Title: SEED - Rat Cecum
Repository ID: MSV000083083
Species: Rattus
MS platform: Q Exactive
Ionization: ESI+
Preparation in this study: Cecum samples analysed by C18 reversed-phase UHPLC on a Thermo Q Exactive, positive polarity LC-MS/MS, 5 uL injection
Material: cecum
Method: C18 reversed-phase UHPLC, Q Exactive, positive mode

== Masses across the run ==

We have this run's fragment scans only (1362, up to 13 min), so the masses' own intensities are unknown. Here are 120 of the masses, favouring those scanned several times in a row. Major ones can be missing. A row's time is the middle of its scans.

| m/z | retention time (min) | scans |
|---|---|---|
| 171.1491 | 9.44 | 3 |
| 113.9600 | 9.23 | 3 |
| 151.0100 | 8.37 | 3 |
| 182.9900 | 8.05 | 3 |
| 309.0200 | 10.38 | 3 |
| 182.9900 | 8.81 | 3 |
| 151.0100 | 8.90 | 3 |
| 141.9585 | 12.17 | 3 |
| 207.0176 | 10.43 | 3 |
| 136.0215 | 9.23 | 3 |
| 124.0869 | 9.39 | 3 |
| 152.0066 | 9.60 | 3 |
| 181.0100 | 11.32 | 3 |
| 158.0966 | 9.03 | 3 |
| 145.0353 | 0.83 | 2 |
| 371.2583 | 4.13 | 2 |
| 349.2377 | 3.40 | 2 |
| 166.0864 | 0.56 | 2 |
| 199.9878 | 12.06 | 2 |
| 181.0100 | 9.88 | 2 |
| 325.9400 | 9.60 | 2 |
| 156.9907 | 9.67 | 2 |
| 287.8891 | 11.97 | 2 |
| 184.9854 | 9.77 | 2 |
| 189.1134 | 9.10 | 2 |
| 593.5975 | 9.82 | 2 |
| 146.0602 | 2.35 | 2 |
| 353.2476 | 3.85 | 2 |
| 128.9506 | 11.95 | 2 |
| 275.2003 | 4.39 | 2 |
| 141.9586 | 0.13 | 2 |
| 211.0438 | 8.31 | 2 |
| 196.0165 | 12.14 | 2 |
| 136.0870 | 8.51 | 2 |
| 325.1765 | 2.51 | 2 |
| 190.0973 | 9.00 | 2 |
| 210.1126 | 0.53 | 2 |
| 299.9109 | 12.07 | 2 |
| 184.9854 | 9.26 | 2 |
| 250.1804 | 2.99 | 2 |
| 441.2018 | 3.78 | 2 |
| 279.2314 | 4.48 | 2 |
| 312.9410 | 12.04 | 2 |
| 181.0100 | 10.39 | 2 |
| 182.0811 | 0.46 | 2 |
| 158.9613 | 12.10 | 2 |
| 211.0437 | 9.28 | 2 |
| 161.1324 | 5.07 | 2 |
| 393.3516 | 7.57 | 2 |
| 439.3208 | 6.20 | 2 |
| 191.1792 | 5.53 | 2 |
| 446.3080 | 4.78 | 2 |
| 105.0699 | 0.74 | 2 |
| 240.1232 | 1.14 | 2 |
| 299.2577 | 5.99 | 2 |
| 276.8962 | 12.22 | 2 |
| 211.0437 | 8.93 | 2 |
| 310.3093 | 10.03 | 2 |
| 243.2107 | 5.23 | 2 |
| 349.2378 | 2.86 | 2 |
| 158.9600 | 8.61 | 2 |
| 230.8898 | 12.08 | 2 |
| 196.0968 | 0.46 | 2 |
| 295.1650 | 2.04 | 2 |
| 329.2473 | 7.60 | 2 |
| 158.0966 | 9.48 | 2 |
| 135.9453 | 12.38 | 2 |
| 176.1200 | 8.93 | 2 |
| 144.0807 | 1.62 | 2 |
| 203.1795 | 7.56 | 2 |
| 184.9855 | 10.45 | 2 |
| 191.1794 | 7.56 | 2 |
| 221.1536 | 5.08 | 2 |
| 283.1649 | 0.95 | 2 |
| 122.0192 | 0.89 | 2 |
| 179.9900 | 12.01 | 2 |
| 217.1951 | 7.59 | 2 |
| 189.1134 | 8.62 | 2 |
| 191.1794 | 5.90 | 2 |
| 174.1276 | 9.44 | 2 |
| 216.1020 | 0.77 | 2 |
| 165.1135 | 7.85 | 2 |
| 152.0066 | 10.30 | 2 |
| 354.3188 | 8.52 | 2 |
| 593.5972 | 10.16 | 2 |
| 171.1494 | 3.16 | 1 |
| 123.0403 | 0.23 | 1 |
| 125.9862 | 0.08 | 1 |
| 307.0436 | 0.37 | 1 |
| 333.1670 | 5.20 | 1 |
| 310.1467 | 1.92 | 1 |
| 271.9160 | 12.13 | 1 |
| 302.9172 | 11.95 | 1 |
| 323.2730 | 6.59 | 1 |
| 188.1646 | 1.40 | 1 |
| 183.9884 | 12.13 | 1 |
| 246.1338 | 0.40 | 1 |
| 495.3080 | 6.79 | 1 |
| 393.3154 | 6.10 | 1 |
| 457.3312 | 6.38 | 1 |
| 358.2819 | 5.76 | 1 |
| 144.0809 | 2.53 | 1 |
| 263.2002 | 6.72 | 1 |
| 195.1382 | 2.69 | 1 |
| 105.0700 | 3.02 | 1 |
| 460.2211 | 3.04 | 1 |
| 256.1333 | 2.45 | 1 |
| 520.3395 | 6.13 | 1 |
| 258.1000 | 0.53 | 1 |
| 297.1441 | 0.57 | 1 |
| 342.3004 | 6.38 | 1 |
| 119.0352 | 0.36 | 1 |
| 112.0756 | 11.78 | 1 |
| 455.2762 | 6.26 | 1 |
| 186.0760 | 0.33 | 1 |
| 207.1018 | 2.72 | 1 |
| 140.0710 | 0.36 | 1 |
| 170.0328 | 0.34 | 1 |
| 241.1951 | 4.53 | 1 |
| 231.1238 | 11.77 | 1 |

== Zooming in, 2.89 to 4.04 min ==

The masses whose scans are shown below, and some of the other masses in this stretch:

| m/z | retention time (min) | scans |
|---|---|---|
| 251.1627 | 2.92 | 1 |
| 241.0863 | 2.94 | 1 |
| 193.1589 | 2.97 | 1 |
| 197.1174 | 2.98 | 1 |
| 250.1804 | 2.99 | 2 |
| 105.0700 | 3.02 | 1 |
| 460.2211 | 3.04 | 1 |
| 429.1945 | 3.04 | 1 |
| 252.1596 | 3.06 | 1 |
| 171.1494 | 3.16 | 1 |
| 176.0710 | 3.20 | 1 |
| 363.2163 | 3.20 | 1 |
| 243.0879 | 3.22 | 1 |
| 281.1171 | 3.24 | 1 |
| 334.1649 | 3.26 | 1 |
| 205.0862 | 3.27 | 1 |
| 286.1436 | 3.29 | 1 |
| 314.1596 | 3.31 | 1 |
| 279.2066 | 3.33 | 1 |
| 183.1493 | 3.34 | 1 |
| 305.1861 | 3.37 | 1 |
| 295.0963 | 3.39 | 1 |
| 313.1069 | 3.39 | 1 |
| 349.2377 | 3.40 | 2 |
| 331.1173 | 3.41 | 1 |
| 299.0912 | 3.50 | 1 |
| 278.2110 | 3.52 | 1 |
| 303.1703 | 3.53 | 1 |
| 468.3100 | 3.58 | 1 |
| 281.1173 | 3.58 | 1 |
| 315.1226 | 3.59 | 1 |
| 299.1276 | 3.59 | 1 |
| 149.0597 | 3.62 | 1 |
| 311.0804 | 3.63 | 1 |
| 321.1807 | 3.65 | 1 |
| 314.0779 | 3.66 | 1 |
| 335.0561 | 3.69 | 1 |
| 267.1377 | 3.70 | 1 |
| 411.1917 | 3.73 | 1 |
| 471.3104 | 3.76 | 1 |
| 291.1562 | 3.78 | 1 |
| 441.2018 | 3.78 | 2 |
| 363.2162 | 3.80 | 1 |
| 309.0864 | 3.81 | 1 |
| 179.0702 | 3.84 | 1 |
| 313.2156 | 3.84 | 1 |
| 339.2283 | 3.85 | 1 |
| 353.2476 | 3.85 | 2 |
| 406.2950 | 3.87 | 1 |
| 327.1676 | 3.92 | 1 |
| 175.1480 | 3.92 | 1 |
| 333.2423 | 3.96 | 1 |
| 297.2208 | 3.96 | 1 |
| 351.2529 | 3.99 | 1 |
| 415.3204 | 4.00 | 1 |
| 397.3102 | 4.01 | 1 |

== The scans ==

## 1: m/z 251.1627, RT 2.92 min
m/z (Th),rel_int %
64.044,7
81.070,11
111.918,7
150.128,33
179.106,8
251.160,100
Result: Low-mass fragments fit 81.070 C6H9+.

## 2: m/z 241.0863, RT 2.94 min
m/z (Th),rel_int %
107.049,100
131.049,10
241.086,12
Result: Ion C15H13O3+, likely [M+H]+ of C15H12O3; structure open.
Possible structures (probability):
  0.26 Phenoxodiol, Oc1ccc(C2=Cc3ccc(O)cc3OC2)cc1 as [M+H]+
  0.06 6a,11a-dihydro-6H-[1]benzofuro[3,2-c]chromen-3-ol, Oc1ccc2c(c1)OCC1c3ccccc3OC21 as [M+H]+
  0.04 tetrahydrodaidzein, Oc1ccc(C2COc3cc(O)ccc3C2O)cc1 as [M+H-H2O]+
  0.04 4-(2H-chromen-3-yl)benzene-1,3-diol, Oc1ccc(C2=Cc3ccccc3OC2)c(O)c1 as [M+H]+
  0.60 not listed
Assigned peaks:
  m/z 107.049 C7H7O+
  m/z 131.049 C9H7O+
  m/z 241.086 C15H13O3+ precursor

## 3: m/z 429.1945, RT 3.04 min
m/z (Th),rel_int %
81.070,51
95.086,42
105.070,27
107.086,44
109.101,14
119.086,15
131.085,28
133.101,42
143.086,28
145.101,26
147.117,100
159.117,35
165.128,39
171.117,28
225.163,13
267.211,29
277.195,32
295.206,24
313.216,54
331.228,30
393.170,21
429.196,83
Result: Low-mass fragments fit 171.117 C13H15+, 165.128 C11H17O+, 159.117 C12H15+, 147.117 C11H15+, 145.101 C11H13+, 143.086 C11H11+, 133.101 C10H13+, 131.085 C10H11+, 119.086 C9H11+, 109.101 C8H13+, 107.086 C8H11+, 105.070 C8H9+, 95.086 C7H11+, 81.070 C6H9+.

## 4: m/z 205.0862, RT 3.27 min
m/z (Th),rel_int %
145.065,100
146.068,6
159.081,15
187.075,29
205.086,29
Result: The ion is C12H13O3+.
Assigned peaks:
  m/z 145.065 C10H9O+ (C2H4O2 lost)
  m/z 159.081 C11H11O+ (CH2O2 lost)
  m/z 187.075 C12H11O2+ (H2O lost)
  m/z 205.086 C12H13O3+ precursor

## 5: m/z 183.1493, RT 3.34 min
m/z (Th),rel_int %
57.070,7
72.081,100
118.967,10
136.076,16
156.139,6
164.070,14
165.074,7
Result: The ion is C10H19N2O+.
Assigned peaks:
  m/z 57.070 C4H9+
  m/z 72.081 C4H10N+
  m/z 156.139 C9H18NO+ (HCN lost)

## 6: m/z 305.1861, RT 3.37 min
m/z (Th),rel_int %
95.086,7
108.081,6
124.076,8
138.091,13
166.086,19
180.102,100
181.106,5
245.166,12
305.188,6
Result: The ion is C17H25N2O3+.
Assigned peaks:
  m/z 95.086 C7H11+
  m/z 108.081 C7H10N+
  m/z 124.076 C7H10NO+
  m/z 138.091 C8H12NO+
  m/z 166.086 C9H12NO2+
  m/z 180.102 C10H14NO2+
  m/z 245.166 C15H21N2O+ (C2H4O2 lost)
  m/z 305.188 C17H25N2O3+ precursor

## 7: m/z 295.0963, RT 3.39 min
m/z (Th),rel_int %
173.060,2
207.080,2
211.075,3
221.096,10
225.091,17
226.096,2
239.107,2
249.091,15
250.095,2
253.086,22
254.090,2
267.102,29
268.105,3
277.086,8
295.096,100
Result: The ion is C18H15O4+.
Assigned peaks:
  m/z 173.060 C11H9O2+
  m/z 207.080 C15H11O+ (C3H4O3 lost)
  m/z 211.075 C14H11O2+ (C4H4O2 lost)
  m/z 221.096 C16H13O+ (C2H2O3 lost)
  m/z 225.091 C15H13O2+ (C3H2O2 lost)
  m/z 239.107 C16H15O2+ (C2O2 lost)
  m/z 249.091 C17H13O2+ (CH2O2 lost)
  m/z 253.086 C16H13O3+ (C2H2O lost)
  m/z 267.102 C17H15O3+ (CO lost)
  m/z 277.086 C18H13O3+ (H2O lost)
  m/z 295.096 C18H15O4+ precursor

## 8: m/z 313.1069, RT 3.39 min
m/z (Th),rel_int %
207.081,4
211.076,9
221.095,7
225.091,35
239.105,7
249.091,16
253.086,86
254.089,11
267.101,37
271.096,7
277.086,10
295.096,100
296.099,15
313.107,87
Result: Ion C18H17O5+, likely [M+H]+ of C18H16O5; structure open.
Assigned peaks:
  m/z 207.081 C15H11O+
  m/z 211.076 C14H11O2+
  m/z 221.095 C16H13O+ (C2H4O4 lost)
  m/z 225.091 C15H13O2+ (C3H4O3 lost)
  m/z 249.091 C17H13O2+ (CH2O2 + H2O lost)
  m/z 253.086 C16H13O3+ (C2H4O2 lost)
  m/z 267.101 C17H15O3+ (CH2O2 lost)
  m/z 271.096 C16H15O4+ (C2H2O lost)
  m/z 277.086 C18H13O3+ (2 H2O lost)
  m/z 295.096 C18H15O4+ (H2O lost)
  m/z 313.107 C18H17O5+ precursor

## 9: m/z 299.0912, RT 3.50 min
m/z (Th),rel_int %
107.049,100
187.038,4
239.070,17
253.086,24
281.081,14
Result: The ion is C17H15O5+.
Assigned peaks:
  m/z 107.049 C7H7O+
  m/z 187.038 C11H7O3+
  m/z 239.070 C15H11O3+ (C2H4O2 lost)
  m/z 253.086 C16H13O3+ (CH2O2 lost)
  m/z 281.081 C17H13O4+ (H2O lost)

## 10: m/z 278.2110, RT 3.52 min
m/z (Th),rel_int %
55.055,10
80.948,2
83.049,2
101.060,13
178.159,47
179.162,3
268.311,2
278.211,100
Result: The ion is C17H28NO2+.
Assigned peaks:
  m/z 55.055 C4H7+
  m/z 83.049 C5H7O+
  m/z 101.060 C5H9O2+
  m/z 178.159 C12H20N+
  m/z 278.211 C17H28NO2+ precursor

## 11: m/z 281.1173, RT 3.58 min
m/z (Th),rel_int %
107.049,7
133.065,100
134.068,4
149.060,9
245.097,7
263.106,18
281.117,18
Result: The ion is C18H17O3+. Class: Furanoid lignans.
Assigned peaks:
  m/z 107.049 C7H7O+
  m/z 133.065 C9H9O+
  m/z 149.060 C9H9O2+
  m/z 245.097 C18H13O+ (2 H2O lost)
  m/z 263.106 C18H15O2+ (H2O lost)
  m/z 281.117 C18H17O3+ precursor

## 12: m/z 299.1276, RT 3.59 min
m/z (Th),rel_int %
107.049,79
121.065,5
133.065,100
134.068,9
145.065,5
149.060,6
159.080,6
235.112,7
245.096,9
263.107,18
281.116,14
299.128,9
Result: [M+H]+, C18H18O4, O=C1OCC(Cc2cccc(O)c2)C1Cc1cccc(O)c1, Enterolactone [level 2]. (Lignans, neolignans and related compounds > Furanoid lignans).
Assigned peaks:
  m/z 107.049 C7H7O+ from *Cc1cccc(O)c1
  m/z 121.065 C8H9O+
  m/z 133.065 C9H9O+
  m/z 145.065 C10H9O+
  m/z 149.060 C9H9O2+
  m/z 159.080 C11H11O+
  m/z 235.112 C17H15O+ (CH2O2 + H2O lost)
  m/z 245.096 C18H13O+ (3 H2O lost)
  m/z 263.107 C18H15O2+ (2 H2O lost)
  m/z 281.116 C18H17O3+ (H2O lost)
  m/z 299.128 C18H19O4+ precursor

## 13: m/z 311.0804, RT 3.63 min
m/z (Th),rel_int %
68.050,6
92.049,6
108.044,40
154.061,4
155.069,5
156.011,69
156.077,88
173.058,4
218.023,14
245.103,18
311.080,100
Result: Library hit: Sulfadimethoxine; C12H14N4O4S; [M+H]+; c1(OC)nc(NS(=O)(=O)c2ccc(N)cc2)cc(OC)n1. The spectrum does not separate it from Sulfadoxine (COc1ncnc(NS(=O)(=O)c2ccc(N)cc2)c1OC). (Benzenoids > Benzene and substituted derivatives).
Assigned peaks:
  m/z 92.049 C6H6N+
  m/z 108.044 C6H6NO+
  m/z 154.061 C6H8N3O2+
  m/z 156.011 C6H6NO2S+
  m/z 156.077 C6H10N3O2+
  m/z 218.023 C6H8N3O4S+ (C6H7N lost)
  m/z 245.103 C12H13N4O2+ (H2O2S lost)
  m/z 311.080 C12H15N4O4S+ precursor

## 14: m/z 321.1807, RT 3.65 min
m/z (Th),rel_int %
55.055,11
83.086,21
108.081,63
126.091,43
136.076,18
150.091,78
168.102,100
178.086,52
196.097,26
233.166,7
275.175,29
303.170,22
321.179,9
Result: Ion C17H25N2O4+, likely [M+H]+ of C17H24N2O4; structure open.
Assigned peaks:
  m/z 55.055 C4H7+
  m/z 83.086 C6H11+
  m/z 108.081 C7H10N+
  m/z 126.091 C7H12NO+
  m/z 136.076 C8H10NO+
  m/z 150.091 C9H12NO+
  m/z 168.102 C9H14NO2+
  m/z 178.086 C10H12NO2+
  m/z 196.097 C10H14NO3+
  m/z 233.166 C14H21N2O+ (C3H4O3 lost)
  m/z 275.175 C16H23N2O2+ (CH2O2 lost)
  m/z 303.170 C17H23N2O3+ (H2O lost)
  m/z 321.179 C17H25N2O4+ precursor

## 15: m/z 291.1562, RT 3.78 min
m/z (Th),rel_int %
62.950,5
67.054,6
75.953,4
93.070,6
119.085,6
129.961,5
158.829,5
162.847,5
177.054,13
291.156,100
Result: Best ion formula, uncertain: C15H24NaO4+.

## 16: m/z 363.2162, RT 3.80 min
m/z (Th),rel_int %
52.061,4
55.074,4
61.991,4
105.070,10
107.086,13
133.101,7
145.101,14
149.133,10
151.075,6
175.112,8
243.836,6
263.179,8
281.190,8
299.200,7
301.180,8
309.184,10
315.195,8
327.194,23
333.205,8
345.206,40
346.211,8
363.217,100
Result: Ion C21H31O5+, likely [M+H]+ of C21H30O5; structure open.
Possible structures for C21H30O5 [M+H]+ (probability):
  0.20 17,21-dihydroxy-5beta-pregnane-3,11,20-trione, CC12CCC(=O)CC1CCC1C2C(=O)CC2(C)C1CCC2(O)C(=O)CO
  0.07 CC12CCC(O)CC1CCC1C2C2CC3(C(=O)O2)C(C(=O)CO)CCC13
  0.04 CC12CCC(O)CC1=CCC1C2CCC2(C)C3C4COC3OC(O)C12O4
  0.03 CC12CCC(O)CC1CCC1C2C(=O)CC2(C)C(C(=O)CO)CC(=O)C12 (in silico)
  0.66 not listed
Assigned peaks:
  m/z 105.070 C8H9+
  m/z 107.086 C8H11+
  m/z 133.101 C10H13+
  m/z 145.101 C11H13+
  m/z 149.133 C11H17+
  m/z 151.075 C9H11O2+
  m/z 175.112 C12H15O+
  m/z 263.179 C20H23+
  m/z 281.190 C20H25O+
  m/z 299.200 C20H27O2+ (CH2O2 + H2O lost)
  m/z 301.180 C19H25O3+ (C2H6O2 lost)
  m/z 309.184 C21H25O2+ (3 H2O lost)
  m/z 315.195 C20H27O3+ (CH4O2 lost)
  m/z 333.205 C20H29O4+ (CH2O lost)
  m/z 345.206 C21H29O4+ (H2O lost)
  m/z 363.217 C21H31O5+ precursor

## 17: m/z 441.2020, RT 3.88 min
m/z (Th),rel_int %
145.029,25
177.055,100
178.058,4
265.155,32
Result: Level 2: Diferuloyl putrescine | C24H28N2O6 | [M+H]+ | COc1cc(C=CC(=O)NCCCCNC(=O)C=Cc2ccc(O)c(OC)c2)ccc1O. Belongs to Benzenoids / Phenols.
Assigned peaks:
  m/z 145.029 C9H5O2+
  m/z 177.055 C10H9O3+ feruloyl acylium
  m/z 265.155 C14H21N2O3+ from *NCCCCNC(=O)C=Cc1ccc(O)c(OC)c1

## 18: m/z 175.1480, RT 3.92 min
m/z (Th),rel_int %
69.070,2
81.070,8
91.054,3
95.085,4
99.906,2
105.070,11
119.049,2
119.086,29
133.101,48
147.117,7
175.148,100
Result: The ion is C13H19+.
Possible structures for C13H20O [M+H-H2O]+ (probability):
  0.12 2,5,5-trimethyl-1,3,6,7-tetrahydronaphthalen-2-ol, CC1(O)CC=C2C(=CCCC2(C)C)C1
  0.03 CC1=CC2=CC(O)CC(C)(C)C2CC1 (in silico)
  0.85 not listed
Assigned peaks:
  m/z 69.070 C5H9+
  m/z 81.070 C6H9+ (C7H10 lost)
  m/z 91.054 C7H7+ (C6H12 lost)
  m/z 95.085 C7H11+ (C6H8 lost)
  m/z 105.070 C8H9+ (C5H10 lost)
  m/z 119.086 C9H11+ (C4H8 lost)
  m/z 133.101 C10H13+ (C3H6 lost)
  m/z 147.117 C11H15+ (C2H4 lost)
  m/z 175.148 C13H19+ precursor

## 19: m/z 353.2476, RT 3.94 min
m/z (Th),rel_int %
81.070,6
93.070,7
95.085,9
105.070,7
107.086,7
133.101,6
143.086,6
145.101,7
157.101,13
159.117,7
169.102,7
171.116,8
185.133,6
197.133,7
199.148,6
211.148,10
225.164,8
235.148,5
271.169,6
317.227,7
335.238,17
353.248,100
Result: The ion is C24H33O2+. Class: Steroids and steroid derivatives.
Assigned peaks:
  m/z 81.070 C6H9+
  m/z 93.070 C7H9+
  m/z 95.085 C7H11+
  m/z 105.070 C8H9+
  m/z 107.086 C8H11+
  m/z 133.101 C10H13+
  m/z 143.086 C11H11+
  m/z 145.101 C11H13+
  m/z 157.101 C12H13+
  m/z 159.117 C12H15+
  m/z 169.102 C13H13+
  m/z 171.116 C13H15+
  m/z 185.133 C14H17+
  m/z 197.133 C15H17+
  m/z 199.148 C15H19+
  m/z 211.148 C16H19+
  m/z 225.164 C17H21+
  m/z 235.148 C18H19+
  m/z 271.169 C18H23O2+ (C6H10 lost)
  m/z 317.227 C24H29+ (2 H2O lost)
  m/z 335.238 C24H31O+ (H2O lost)
  m/z 353.248 C24H33O2+ precursor

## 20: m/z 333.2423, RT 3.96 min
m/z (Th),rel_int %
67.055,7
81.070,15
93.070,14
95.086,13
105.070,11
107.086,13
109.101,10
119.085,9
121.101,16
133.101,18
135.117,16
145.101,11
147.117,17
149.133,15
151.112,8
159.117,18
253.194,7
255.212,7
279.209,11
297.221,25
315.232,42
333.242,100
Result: The ion is C21H33O3+. Class: Steroids and steroid derivatives.
Assigned peaks:
  m/z 67.055 C5H7+
  m/z 81.070 C6H9+
  m/z 93.070 C7H9+
  m/z 95.086 C7H11+
  m/z 105.070 C8H9+
  m/z 107.086 C8H11+
  m/z 109.101 C8H13+
  m/z 119.085 C9H11+
  m/z 121.101 C9H13+
  m/z 133.101 C10H13+
  m/z 135.117 C10H15+
  m/z 145.101 C11H13+
  m/z 147.117 C11H15+
  m/z 149.133 C11H17+
  m/z 151.112 C10H15O+
  m/z 159.117 C12H15+
  m/z 253.194 C19H25+
  m/z 255.212 C19H27+ (C2H6O3 lost)
  m/z 297.221 C21H29O+ (2 H2O lost)
  m/z 315.232 C21H31O2+ (H2O lost)
  m/z 333.242 C21H33O3+ precursor

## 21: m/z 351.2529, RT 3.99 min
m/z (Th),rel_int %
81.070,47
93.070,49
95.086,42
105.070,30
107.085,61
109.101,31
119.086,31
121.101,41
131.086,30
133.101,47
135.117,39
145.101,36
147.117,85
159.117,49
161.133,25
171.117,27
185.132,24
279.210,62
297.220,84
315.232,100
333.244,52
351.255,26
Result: Ion C21H35O4+, likely [M+H]+ of C21H34O4; structure open. Class: Steroids and steroid derivatives.
Possible structures for C21H34O4 [M+H]+ (probability):
  0.30 3alpha,20alpha,21-Trihydroxy-5beta-pregnane-11-one, CC12CC(=O)C3C(CCC4CC(O)CCC43C)C1CCC2C(O)CO
  0.07 Pregnanetriolone, CC(O)C1(O)CCC2C3CCC4CC(O)CCC4(C)C3C(=O)CC21C
  0.63 not listed
Assigned peaks:
  m/z 81.070 C6H9+
  m/z 93.070 C7H9+
  m/z 95.086 C7H11+
  m/z 105.070 C8H9+
  m/z 107.085 C8H11+
  m/z 109.101 C8H13+
  m/z 119.086 C9H11+
  m/z 121.101 C9H13+
  m/z 131.086 C10H11+
  m/z 133.101 C10H13+
  m/z 135.117 C10H15+
  m/z 145.101 C11H13+
  m/z 147.117 C11H15+
  m/z 159.117 C12H15+
  m/z 161.133 C12H17+
  m/z 171.117 C13H15+
  m/z 185.132 C14H17+
  m/z 279.210 C21H27+
  m/z 297.220 C21H29O+ (3 H2O lost)
  m/z 315.232 C21H31O2+ (2 H2O lost)
  m/z 351.255 C21H35O4+ precursor

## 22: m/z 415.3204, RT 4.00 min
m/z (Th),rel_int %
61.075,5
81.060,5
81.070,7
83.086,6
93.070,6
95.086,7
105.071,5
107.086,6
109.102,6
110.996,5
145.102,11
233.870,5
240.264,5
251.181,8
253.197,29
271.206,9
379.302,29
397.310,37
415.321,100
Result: The ion is C27H43O3+. Class: Steroids and steroid derivatives.
Possible structures for C27H42O3 [M+H]+ (probability):
  0.09 CC1CCC2(OC1)OC1CC3C4CC=C5CC(O)CCC5(C)C4CCC3C1(C)C2C
  0.05 Pseudodiosgenin, CC1=C(CCC(C)CO)OC2CC3C4CC=C5CC(O)CCC5(C)C4CCC3(C)C12
  0.86 not listed
Assigned peaks:
  m/z 81.070 C6H9+
  m/z 83.086 C6H11+
  m/z 93.070 C7H9+
  m/z 95.086 C7H11+
  m/z 105.071 C8H9+
  m/z 107.086 C8H11+
  m/z 109.102 C8H13+
  m/z 145.102 C11H13+
  m/z 271.206 C19H27O+
  m/z 397.310 C27H41O2+ (H2O lost)
  m/z 415.321 C27H43O3+ precursor

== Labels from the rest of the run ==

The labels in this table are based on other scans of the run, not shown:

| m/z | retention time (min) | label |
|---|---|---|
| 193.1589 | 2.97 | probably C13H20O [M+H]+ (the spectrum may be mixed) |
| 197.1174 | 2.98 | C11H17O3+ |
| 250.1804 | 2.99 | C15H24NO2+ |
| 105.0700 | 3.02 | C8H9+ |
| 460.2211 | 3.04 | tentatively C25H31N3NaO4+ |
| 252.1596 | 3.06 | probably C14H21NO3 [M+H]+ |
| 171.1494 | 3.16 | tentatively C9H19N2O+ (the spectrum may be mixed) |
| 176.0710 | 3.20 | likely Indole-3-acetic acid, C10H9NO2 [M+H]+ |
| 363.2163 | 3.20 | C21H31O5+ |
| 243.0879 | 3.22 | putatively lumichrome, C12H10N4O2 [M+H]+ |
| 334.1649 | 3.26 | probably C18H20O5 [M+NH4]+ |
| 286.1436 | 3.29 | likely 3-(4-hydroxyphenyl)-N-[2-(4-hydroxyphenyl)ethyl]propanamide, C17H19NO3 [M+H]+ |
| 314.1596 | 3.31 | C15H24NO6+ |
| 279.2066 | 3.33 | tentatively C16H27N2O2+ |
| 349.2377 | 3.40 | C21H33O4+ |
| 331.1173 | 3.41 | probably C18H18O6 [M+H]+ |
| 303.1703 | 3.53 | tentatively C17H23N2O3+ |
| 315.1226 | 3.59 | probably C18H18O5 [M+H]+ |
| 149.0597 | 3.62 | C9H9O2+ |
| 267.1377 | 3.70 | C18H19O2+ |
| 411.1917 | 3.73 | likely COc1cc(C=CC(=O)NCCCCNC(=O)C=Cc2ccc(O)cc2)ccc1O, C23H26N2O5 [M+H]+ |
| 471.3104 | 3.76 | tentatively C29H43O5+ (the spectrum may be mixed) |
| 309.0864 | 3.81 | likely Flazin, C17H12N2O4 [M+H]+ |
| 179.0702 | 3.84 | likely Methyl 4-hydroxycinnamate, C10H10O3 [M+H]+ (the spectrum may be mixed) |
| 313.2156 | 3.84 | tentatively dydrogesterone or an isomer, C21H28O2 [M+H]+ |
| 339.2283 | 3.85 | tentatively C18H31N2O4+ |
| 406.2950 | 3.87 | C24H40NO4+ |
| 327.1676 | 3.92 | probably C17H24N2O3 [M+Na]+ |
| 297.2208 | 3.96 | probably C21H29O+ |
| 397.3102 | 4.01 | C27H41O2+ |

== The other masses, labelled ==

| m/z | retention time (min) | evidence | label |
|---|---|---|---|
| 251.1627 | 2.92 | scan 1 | unassigned |
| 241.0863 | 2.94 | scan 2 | probably C15H12O3 [M+H]+ |
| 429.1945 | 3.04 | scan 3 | unassigned |
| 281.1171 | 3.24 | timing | probably [M+H-2H2O]+ of the molecule that gives 334.1649 (C18H20O5) |
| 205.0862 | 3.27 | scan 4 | C12H13O3+ |
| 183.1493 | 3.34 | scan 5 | C10H19N2O+ |
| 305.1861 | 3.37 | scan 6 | C17H25N2O3+ |
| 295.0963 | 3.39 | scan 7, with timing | probably [M+H-2H2O]+ of the molecule that gives 331.1173 (C18H18O6) |
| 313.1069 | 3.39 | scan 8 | probably C18H16O5 [M+H]+ |
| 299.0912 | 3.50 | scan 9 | C17H15O5+ |
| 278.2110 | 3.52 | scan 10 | C17H28NO2+ |
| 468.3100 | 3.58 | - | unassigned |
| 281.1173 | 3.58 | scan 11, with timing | probably [M+H-H2O]+ of the molecule that gives 299.1276 (putatively Enterolactone) |
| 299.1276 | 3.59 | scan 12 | putatively Enterolactone, C18H18O4 [M+H]+ |
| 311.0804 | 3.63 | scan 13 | putatively Sulfadimethoxine or an isomer, C12H14N4O4S [M+H]+, often an added standard |
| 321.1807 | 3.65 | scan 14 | probably C17H24N2O4 [M+H]+ |
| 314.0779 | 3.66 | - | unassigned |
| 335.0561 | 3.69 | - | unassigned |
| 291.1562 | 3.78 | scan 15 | tentatively C15H24NaO4+ |
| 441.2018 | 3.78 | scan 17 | putatively Diferuloyl putrescine, C24H28N2O6 [M+H]+ |
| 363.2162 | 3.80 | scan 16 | probably C21H30O5 [M+H]+ |
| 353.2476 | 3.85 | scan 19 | C24H33O2+ |
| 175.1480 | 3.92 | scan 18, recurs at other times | C13H19+ (perhaps background, or a peak's tail) |
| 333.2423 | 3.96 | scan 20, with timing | probably [M+H-H2O]+ of the molecule that gives 351.2529 (C21H34O4) |
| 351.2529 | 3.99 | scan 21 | probably C21H34O4 [M+H]+ |
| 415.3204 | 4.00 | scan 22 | C27H43O3+ |

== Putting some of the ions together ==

- At 3.26 min, 2 masses probably come from one molecule, C18H20O5: 334.1649 [M+NH4]+ and 281.1171 [M+H-2H2O]+.
- At 3.41 min, 2 masses probably come from one molecule, C18H18O6: 331.1173 [M+H]+ and 295.0963 [M+H-2H2O]+.
- At 3.59 min, 2 masses probably come from one molecule, putatively Enterolactone (C18H18O4): 299.1276 [M+H]+ and 281.1173 [M+H-H2O]+.
- At 3.99 min, 2 masses probably come from one molecule, C21H34O4: 351.2529 [M+H]+ and 333.2423 [M+H-H2O]+.